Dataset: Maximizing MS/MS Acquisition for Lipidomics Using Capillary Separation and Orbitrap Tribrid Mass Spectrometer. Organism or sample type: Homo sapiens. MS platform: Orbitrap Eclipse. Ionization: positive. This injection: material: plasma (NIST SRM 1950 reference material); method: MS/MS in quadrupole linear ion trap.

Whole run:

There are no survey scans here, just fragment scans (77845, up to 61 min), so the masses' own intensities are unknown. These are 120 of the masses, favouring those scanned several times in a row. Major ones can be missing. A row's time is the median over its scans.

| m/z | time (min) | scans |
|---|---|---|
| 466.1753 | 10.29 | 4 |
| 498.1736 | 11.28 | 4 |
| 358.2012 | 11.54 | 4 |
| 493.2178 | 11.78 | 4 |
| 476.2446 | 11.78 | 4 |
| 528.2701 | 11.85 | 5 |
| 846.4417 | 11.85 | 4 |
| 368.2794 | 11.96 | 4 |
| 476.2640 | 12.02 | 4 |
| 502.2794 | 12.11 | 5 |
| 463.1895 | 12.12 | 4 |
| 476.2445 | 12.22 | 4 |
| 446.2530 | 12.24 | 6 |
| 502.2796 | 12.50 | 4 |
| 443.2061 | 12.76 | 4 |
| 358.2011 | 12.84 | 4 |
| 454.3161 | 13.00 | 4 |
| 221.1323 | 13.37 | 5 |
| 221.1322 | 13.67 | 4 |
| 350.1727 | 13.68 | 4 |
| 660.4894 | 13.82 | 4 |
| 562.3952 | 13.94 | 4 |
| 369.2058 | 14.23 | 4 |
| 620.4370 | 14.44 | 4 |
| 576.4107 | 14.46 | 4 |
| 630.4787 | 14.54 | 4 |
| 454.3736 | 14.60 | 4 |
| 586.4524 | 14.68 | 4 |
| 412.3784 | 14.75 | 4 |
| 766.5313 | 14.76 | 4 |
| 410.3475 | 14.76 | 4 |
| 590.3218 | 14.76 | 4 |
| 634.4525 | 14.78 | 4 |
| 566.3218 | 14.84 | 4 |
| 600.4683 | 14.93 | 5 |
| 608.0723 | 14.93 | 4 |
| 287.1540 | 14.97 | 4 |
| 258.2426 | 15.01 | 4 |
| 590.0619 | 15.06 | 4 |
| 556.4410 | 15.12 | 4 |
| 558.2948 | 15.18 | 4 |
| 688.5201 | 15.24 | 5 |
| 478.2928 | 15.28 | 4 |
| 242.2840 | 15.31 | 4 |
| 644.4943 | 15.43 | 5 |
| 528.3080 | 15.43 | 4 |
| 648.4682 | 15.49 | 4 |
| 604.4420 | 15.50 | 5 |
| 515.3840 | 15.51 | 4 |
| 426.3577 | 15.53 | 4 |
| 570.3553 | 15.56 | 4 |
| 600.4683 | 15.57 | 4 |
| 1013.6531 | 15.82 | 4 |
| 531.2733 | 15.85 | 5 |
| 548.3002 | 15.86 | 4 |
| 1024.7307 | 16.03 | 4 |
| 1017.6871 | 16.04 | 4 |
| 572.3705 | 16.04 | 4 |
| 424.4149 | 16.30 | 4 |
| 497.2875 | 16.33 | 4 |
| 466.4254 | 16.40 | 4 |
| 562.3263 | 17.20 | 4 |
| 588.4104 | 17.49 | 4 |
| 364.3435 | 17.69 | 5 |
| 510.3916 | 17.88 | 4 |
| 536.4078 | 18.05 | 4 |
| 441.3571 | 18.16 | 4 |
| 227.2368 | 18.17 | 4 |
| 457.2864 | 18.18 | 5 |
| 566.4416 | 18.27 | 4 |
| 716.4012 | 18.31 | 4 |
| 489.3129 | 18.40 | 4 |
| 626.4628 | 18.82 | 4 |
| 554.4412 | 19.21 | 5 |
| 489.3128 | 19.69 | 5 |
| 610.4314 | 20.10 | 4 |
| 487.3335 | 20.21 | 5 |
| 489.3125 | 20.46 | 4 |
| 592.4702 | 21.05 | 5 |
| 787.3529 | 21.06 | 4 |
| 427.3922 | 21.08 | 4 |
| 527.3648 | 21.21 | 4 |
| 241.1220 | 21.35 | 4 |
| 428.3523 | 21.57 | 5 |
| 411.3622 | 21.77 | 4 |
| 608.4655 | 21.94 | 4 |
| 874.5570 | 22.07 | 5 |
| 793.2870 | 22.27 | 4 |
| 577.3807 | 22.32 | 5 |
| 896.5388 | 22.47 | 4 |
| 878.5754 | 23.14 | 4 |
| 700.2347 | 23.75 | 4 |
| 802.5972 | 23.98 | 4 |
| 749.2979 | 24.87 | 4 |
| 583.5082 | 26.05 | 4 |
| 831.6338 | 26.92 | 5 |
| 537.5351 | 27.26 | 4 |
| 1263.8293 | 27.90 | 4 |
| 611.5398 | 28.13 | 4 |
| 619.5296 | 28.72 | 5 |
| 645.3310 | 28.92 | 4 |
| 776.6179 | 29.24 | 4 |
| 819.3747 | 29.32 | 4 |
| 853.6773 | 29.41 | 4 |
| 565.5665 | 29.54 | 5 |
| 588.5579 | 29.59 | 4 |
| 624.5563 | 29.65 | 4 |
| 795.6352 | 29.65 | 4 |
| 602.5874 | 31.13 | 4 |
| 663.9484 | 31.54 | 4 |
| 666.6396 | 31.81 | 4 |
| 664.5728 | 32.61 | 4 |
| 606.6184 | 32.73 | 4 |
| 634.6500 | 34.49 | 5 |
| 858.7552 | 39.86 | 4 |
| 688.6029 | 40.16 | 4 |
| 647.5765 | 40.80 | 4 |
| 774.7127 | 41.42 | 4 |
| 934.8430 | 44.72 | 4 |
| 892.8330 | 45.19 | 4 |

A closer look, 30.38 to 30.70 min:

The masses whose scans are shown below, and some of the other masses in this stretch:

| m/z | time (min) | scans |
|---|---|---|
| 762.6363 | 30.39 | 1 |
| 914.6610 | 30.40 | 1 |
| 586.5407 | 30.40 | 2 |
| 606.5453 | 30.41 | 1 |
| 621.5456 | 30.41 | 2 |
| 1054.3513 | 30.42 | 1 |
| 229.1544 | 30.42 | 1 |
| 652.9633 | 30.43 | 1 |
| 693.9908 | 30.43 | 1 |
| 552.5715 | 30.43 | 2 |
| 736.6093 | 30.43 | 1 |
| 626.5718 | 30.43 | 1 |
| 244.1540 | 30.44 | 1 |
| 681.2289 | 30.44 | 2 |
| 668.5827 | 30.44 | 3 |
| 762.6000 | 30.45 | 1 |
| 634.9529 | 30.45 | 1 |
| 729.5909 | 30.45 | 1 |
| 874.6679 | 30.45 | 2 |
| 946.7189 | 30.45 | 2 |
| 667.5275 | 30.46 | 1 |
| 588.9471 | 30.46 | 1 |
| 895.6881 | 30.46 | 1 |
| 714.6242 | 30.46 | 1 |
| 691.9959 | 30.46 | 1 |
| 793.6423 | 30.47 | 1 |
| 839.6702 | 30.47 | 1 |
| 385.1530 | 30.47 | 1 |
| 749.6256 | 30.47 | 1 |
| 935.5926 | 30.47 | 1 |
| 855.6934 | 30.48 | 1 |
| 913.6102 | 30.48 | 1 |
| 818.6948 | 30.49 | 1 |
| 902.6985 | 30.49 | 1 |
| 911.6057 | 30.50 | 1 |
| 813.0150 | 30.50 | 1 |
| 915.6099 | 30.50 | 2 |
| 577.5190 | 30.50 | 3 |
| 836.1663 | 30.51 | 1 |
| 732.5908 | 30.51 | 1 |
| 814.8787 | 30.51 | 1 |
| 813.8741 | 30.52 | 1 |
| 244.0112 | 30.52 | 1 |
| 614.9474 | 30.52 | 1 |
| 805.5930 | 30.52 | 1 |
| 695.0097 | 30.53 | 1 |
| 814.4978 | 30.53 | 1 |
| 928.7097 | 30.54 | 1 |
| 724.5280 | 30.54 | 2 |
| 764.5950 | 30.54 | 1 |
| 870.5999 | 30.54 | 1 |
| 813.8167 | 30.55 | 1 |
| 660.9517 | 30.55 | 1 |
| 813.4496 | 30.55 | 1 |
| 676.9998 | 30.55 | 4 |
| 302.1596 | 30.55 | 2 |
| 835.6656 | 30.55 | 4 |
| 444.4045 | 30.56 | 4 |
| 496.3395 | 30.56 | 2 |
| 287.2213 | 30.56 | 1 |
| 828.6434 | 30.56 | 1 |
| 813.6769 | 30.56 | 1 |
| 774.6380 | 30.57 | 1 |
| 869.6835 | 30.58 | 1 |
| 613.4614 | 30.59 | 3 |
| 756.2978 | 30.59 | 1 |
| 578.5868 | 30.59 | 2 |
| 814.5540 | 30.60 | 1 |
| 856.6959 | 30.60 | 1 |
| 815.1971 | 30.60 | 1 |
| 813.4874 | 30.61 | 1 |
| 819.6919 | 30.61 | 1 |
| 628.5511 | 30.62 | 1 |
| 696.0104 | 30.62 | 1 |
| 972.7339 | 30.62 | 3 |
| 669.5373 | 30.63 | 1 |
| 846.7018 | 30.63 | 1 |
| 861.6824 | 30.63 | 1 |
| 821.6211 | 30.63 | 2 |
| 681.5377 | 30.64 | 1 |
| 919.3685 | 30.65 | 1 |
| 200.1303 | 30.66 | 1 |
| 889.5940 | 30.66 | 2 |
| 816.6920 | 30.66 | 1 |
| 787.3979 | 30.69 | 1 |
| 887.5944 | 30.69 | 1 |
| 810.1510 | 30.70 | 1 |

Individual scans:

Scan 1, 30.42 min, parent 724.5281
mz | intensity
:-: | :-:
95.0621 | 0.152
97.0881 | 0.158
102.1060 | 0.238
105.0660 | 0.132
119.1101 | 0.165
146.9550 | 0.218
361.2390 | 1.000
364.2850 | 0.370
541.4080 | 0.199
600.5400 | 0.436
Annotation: Unassigned.

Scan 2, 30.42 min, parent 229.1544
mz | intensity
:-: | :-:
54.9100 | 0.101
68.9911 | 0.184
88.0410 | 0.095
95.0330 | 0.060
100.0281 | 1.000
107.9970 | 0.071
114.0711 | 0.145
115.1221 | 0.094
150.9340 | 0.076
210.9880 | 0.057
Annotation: Best ion formula, uncertain: C11H21N2O3+. A better scan would help confirm this.

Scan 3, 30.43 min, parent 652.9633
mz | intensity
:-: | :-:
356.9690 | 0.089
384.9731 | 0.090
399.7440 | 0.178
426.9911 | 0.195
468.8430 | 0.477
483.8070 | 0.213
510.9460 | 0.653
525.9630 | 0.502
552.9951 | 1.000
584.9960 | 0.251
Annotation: Likely inorganic or metal-containing ion.

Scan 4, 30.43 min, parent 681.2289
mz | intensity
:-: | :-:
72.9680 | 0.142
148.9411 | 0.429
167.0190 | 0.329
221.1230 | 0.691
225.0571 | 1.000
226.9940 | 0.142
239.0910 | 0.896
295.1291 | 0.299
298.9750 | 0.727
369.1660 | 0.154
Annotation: Likely siloxane background ion. A better scan would help confirm this.

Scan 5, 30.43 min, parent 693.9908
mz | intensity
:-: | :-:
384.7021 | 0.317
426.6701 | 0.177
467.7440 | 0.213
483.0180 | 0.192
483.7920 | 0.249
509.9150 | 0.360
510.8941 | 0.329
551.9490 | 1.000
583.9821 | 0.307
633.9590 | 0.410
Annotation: Likely inorganic or metal-containing ion.

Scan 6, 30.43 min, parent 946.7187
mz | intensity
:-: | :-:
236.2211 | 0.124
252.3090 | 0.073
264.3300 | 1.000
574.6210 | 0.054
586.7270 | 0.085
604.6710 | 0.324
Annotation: Best ion formula, uncertain: C52H100NO13+. A better scan would help confirm this. Some main peaks are unassigned, so the spectrum may be mixed.

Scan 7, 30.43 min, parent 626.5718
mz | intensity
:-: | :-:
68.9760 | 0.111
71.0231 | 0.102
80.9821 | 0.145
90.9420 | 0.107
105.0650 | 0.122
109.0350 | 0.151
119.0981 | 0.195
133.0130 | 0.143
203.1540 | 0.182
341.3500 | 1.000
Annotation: Best ion formula, uncertain: C38H76NO5+. Some main peaks are unassigned, so the spectrum may be mixed.

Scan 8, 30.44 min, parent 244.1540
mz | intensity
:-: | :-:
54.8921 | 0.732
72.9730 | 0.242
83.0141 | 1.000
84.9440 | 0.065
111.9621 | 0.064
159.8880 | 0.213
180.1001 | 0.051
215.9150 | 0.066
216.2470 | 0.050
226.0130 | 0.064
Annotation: Best ion formula, uncertain: C12H22NO4+. A better scan would help confirm this.

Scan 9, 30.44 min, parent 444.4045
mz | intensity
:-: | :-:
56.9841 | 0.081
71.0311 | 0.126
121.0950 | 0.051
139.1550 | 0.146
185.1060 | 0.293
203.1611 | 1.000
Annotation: Best ion formula, uncertain: C26H54NO4+. A better scan would help confirm this. Some main peaks are unassigned, so the spectrum may be mixed.

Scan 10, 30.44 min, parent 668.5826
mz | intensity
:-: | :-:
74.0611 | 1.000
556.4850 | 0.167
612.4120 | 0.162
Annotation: Best ion formula, uncertain: C40H78NO6+.

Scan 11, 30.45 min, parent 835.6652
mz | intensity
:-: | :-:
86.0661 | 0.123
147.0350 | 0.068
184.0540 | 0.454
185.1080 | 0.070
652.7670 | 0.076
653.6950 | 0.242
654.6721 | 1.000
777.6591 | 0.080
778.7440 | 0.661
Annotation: Probably SM 42:2;O2, C47H93N2O6P, as [M+Na]+. A better scan would help confirm this.
Assigned peaks: 654.6721: C42H88NO3+

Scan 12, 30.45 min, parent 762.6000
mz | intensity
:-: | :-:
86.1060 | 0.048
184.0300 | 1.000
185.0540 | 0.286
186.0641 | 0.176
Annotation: Probably PC 34:0, C42H84NO8P, as [M+H]+.

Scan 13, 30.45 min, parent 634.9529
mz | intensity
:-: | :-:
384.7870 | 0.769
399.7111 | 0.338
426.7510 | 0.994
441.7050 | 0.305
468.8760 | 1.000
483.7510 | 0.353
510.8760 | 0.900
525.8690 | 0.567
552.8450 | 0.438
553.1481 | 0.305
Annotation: Likely inorganic or metal-containing ion.

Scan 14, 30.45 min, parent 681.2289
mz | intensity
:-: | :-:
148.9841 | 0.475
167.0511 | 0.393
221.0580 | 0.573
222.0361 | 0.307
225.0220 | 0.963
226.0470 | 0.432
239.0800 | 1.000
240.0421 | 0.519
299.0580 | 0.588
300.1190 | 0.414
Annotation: Likely siloxane background ion. A better scan would help confirm this.

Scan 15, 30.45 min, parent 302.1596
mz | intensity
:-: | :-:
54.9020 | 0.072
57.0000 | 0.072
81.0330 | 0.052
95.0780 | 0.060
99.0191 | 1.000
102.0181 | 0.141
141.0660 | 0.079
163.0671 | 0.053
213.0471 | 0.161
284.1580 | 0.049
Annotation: Best ion formula, uncertain: C14H24NO6+. A better scan would help confirm this. Some main peaks are unassigned, so the spectrum may be mixed.

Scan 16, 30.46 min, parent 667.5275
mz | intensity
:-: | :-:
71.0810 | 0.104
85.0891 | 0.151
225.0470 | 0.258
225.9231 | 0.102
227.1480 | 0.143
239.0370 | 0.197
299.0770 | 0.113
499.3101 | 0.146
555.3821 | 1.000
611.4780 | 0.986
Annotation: Best ion formula, uncertain: C41H72NaO5+. This ion alone may not settle the call. Some main peaks are unassigned, so the spectrum may be mixed.

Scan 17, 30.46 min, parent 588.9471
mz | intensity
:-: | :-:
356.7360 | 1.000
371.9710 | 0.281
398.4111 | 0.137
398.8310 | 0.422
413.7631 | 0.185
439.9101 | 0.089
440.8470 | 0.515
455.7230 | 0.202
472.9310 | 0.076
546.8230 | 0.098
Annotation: Likely inorganic or metal-containing ion.

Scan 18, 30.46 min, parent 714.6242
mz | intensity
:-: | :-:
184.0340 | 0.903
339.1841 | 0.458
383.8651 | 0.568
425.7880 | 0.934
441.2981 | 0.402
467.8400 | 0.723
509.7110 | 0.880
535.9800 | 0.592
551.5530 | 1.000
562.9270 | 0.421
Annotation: Best ion formula, uncertain: C42H84NO7+. Some main peaks are unassigned, so the spectrum may be mixed.

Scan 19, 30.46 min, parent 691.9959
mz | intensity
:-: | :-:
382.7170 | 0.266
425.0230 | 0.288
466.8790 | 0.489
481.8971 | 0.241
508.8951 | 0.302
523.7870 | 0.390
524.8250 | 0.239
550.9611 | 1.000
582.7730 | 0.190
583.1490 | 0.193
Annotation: Likely inorganic or metal-containing ion.

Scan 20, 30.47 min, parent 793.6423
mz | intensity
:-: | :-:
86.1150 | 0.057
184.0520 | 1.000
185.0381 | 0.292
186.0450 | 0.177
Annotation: C43H90N2O8P+; most likely C43H86NO8P as [M+NH4]+. No structure assigned. Likely class: Glycerophospholipids. A better scan would help confirm this.

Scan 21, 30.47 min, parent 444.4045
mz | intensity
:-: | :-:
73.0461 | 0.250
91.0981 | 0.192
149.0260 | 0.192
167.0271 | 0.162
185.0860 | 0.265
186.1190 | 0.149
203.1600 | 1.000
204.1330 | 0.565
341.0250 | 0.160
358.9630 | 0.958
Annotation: Best ion formula, uncertain: C26H54NO4+. Some main peaks are unassigned, so the spectrum may be mixed.

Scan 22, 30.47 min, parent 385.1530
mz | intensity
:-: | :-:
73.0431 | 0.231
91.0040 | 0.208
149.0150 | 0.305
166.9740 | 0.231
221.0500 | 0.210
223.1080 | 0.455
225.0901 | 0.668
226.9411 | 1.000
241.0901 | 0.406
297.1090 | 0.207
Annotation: No annotation.

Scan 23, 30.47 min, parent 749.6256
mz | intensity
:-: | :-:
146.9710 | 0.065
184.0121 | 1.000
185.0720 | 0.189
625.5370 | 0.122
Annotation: Best ion formula, uncertain: C42H87NO7P+. The selected precursor is its M+1 isotope peak.

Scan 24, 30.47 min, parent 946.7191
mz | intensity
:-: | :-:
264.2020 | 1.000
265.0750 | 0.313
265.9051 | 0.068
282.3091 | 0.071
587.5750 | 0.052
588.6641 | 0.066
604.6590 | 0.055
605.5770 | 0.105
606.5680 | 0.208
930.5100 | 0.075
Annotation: Composition C52H100NO13+; not identified further. A better scan would help confirm this. Some main peaks are unassigned, so the spectrum may be mixed.

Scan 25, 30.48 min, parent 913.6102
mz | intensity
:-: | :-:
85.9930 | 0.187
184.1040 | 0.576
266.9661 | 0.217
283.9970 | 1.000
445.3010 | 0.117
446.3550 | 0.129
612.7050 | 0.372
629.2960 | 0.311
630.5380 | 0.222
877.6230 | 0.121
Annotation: Best ion formula, uncertain: C52H91KO8P+. This ion alone may not settle the call.

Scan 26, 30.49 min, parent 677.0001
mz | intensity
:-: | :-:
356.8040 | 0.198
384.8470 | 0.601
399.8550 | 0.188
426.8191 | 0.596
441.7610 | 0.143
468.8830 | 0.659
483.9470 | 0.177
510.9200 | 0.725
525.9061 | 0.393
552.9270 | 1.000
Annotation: Likely inorganic or metal-containing ion.

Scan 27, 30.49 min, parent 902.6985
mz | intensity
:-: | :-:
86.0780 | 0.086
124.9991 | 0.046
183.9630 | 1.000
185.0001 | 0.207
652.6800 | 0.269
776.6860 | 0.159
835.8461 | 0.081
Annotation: C54H97NO7P+; most likely C54H96NO7P as [M+H]+. No structure assigned. A better scan would help confirm this.
Assigned peaks: 124.9991: C2H6O4P+; 183.9630: C2H3NO7P+; 185.0001: C7H6O4P+

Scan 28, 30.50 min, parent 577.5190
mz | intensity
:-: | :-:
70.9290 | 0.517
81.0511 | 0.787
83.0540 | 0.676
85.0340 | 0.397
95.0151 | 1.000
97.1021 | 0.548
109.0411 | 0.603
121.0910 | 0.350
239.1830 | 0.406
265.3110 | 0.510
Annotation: Best ion formula, uncertain: C37H69O4+.

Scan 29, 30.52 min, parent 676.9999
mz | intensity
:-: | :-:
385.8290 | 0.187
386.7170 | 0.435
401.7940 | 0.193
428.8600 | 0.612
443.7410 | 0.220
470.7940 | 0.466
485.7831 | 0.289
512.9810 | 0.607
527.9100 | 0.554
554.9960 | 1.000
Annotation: Likely inorganic or metal-containing ion.

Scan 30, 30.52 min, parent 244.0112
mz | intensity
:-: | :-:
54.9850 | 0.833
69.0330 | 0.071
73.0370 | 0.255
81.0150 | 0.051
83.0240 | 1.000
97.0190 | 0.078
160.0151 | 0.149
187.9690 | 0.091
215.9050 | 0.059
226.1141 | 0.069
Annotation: No confident match or formula.

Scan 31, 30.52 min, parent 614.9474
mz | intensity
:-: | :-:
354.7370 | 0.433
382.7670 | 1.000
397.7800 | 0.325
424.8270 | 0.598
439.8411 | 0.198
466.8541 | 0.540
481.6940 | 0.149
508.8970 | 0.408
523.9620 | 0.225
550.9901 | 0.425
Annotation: Likely inorganic or metal-containing ion.

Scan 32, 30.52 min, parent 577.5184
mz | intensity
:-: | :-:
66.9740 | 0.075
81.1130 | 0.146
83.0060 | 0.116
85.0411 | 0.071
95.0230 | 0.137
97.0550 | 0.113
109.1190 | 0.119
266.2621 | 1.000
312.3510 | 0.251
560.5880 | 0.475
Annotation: Composition C37H69O4+; not identified further. A better scan would help confirm this. Some main peaks are unassigned, so the spectrum may be mixed.

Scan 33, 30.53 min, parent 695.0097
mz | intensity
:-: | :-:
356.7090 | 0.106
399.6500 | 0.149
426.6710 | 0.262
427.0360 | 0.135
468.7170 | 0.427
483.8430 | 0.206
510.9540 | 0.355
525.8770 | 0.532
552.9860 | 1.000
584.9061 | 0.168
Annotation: Likely inorganic or metal-containing ion.

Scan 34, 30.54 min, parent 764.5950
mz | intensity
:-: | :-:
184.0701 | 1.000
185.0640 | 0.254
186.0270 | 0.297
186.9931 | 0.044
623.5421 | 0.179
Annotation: Best ion formula, uncertain: C45H83NO6P+. Some main peaks are unassigned, so the spectrum may be mixed.

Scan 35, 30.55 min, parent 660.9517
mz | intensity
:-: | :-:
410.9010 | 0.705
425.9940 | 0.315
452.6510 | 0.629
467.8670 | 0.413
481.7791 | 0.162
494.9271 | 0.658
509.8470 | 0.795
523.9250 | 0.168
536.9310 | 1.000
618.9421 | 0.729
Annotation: Likely inorganic or metal-containing ion.

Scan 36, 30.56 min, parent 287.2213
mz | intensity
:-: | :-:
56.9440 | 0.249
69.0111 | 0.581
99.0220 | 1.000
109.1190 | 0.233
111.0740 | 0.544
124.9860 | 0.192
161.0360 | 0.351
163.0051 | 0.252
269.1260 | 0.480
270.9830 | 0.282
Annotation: Not annotated.

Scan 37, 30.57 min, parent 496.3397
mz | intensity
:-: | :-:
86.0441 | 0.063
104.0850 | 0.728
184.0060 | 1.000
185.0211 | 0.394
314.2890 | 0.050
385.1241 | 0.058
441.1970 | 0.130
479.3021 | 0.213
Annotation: Best ion formula, uncertain: C24H51NO7P+.

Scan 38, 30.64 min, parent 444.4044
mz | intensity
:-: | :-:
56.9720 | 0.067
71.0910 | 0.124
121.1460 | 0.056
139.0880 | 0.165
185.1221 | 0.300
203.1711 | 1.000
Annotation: Composition C26H54NO4+; not identified further. A better scan would help confirm this. Some main peaks are unassigned, so the spectrum may be mixed.

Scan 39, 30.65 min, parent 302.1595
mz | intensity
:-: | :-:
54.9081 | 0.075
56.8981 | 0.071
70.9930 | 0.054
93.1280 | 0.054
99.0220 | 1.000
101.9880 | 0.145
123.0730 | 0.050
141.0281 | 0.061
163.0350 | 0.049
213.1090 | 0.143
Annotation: Best ion formula, uncertain: C14H24NO6+. A better scan would help confirm this.

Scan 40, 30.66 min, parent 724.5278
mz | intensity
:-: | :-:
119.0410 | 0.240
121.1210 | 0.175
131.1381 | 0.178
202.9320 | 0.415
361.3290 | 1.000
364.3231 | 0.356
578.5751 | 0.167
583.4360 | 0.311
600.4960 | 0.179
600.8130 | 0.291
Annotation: Best ion formula, uncertain: C41H75NO7P+.

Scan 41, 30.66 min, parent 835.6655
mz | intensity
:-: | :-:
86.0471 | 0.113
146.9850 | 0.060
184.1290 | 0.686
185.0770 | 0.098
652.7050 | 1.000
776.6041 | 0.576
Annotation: Composition C47H93N2NaO6P+; not identified further. A better scan would help confirm this.

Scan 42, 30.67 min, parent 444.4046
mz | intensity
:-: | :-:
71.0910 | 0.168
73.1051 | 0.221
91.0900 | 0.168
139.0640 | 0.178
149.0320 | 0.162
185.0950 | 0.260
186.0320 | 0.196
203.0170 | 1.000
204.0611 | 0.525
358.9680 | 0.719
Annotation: Composition C26H54NO4+; not identified further. A better scan would help confirm this. Some main peaks are unassigned, so the spectrum may be mixed.

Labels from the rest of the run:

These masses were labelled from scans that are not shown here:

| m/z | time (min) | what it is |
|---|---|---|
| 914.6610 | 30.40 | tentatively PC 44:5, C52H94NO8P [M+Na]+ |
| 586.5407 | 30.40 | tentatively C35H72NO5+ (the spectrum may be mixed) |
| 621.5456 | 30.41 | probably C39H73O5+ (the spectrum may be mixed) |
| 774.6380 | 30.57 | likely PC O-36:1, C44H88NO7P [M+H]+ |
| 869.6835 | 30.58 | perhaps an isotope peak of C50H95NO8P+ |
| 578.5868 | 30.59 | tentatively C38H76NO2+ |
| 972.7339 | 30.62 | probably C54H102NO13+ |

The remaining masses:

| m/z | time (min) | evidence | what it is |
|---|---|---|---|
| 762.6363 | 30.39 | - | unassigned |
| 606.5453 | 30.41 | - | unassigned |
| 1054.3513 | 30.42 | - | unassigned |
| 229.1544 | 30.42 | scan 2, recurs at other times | tentatively C11H21N2O3+ (perhaps background, or a peak's tail) |
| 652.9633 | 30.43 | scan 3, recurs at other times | probably an inorganic or metal-containing ion (perhaps background, or a peak's tail) |
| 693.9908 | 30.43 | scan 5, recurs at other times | probably an inorganic or metal-containing ion (perhaps background, or a peak's tail) |
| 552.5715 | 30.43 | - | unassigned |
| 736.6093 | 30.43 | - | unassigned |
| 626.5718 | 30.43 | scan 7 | tentatively C38H76NO5+ (the spectrum may be mixed) |
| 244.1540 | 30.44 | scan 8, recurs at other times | tentatively C12H22NO4+ (perhaps background, or a peak's tail) |
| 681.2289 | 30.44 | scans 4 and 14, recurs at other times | probably a siloxane background ion (perhaps background, or a peak's tail) |
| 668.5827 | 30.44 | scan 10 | tentatively C40H78NO6+ |
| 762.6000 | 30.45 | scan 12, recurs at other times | likely PC 34:0, C42H84NO8P [M+H]+ (perhaps background, or a peak's tail) |
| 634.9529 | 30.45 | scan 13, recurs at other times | probably an inorganic or metal-containing ion (perhaps background, or a peak's tail) |
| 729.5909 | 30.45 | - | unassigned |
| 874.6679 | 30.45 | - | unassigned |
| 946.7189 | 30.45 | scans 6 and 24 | tentatively C52H100NO13+ (the spectrum may be mixed) |
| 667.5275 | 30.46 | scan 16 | tentatively C41H72NaO5+ (the spectrum may be mixed) |
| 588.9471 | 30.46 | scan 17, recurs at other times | probably an inorganic or metal-containing ion (perhaps background, or a peak's tail) |
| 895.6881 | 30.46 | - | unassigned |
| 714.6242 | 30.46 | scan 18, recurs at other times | tentatively C42H84NO7+ (the spectrum may be mixed) (perhaps background, or a peak's tail) |
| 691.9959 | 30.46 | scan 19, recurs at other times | probably an inorganic or metal-containing ion (perhaps background, or a peak's tail) |
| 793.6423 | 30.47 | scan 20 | probably C43H86NO8P [M+NH4]+ |
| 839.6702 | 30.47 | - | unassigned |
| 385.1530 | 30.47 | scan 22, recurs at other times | unassigned (perhaps background, or a peak's tail) |
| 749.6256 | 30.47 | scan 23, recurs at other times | perhaps an isotope peak of C42H87NO7P+ (perhaps background, or a peak's tail) |
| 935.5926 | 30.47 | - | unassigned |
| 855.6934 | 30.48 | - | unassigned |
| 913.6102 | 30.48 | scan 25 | tentatively C52H91KO8P+ |
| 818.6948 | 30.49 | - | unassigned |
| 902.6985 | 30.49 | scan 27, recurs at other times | probably C54H96NO7P [M+H]+ (perhaps background, or a peak's tail) |
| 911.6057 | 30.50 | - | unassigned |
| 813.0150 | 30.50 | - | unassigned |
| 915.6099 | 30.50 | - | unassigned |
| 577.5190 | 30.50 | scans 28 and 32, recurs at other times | tentatively C37H69O4+ (perhaps background, or a peak's tail) |
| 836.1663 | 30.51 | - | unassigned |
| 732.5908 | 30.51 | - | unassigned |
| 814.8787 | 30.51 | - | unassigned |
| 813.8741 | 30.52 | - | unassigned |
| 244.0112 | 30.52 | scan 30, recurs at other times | unassigned (perhaps background, or a peak's tail) |
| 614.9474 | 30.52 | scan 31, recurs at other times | probably an inorganic or metal-containing ion (perhaps background, or a peak's tail) |
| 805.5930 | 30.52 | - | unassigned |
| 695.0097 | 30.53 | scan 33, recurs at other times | probably an inorganic or metal-containing ion (perhaps background, or a peak's tail) |
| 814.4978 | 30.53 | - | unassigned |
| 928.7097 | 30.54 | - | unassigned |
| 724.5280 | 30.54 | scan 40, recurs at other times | tentatively C41H75NO7P+ (perhaps background, or a peak's tail) |
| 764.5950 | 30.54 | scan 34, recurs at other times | tentatively C45H83NO6P+ (the spectrum may be mixed) (perhaps background, or a peak's tail) |
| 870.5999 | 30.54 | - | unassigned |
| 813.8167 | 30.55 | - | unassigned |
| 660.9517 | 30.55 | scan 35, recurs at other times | probably an inorganic or metal-containing ion (perhaps background, or a peak's tail) |
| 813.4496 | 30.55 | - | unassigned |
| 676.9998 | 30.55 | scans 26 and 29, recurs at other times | probably an inorganic or metal-containing ion (perhaps background, or a peak's tail) |
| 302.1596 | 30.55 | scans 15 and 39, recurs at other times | tentatively C14H24NO6+ (the spectrum may be mixed) (perhaps background, or a peak's tail) |
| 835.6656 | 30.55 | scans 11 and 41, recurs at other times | likely SM 42:2;O2, C47H93N2O6P [M+Na]+ (perhaps background, or a peak's tail) |
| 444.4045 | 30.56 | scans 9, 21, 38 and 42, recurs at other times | tentatively C26H54NO4+ (the spectrum may be mixed) (perhaps background, or a peak's tail) |
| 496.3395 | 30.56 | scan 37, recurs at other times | tentatively C24H51NO7P+ (perhaps background, or a peak's tail) |
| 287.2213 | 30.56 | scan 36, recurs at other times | unassigned (perhaps background, or a peak's tail) |
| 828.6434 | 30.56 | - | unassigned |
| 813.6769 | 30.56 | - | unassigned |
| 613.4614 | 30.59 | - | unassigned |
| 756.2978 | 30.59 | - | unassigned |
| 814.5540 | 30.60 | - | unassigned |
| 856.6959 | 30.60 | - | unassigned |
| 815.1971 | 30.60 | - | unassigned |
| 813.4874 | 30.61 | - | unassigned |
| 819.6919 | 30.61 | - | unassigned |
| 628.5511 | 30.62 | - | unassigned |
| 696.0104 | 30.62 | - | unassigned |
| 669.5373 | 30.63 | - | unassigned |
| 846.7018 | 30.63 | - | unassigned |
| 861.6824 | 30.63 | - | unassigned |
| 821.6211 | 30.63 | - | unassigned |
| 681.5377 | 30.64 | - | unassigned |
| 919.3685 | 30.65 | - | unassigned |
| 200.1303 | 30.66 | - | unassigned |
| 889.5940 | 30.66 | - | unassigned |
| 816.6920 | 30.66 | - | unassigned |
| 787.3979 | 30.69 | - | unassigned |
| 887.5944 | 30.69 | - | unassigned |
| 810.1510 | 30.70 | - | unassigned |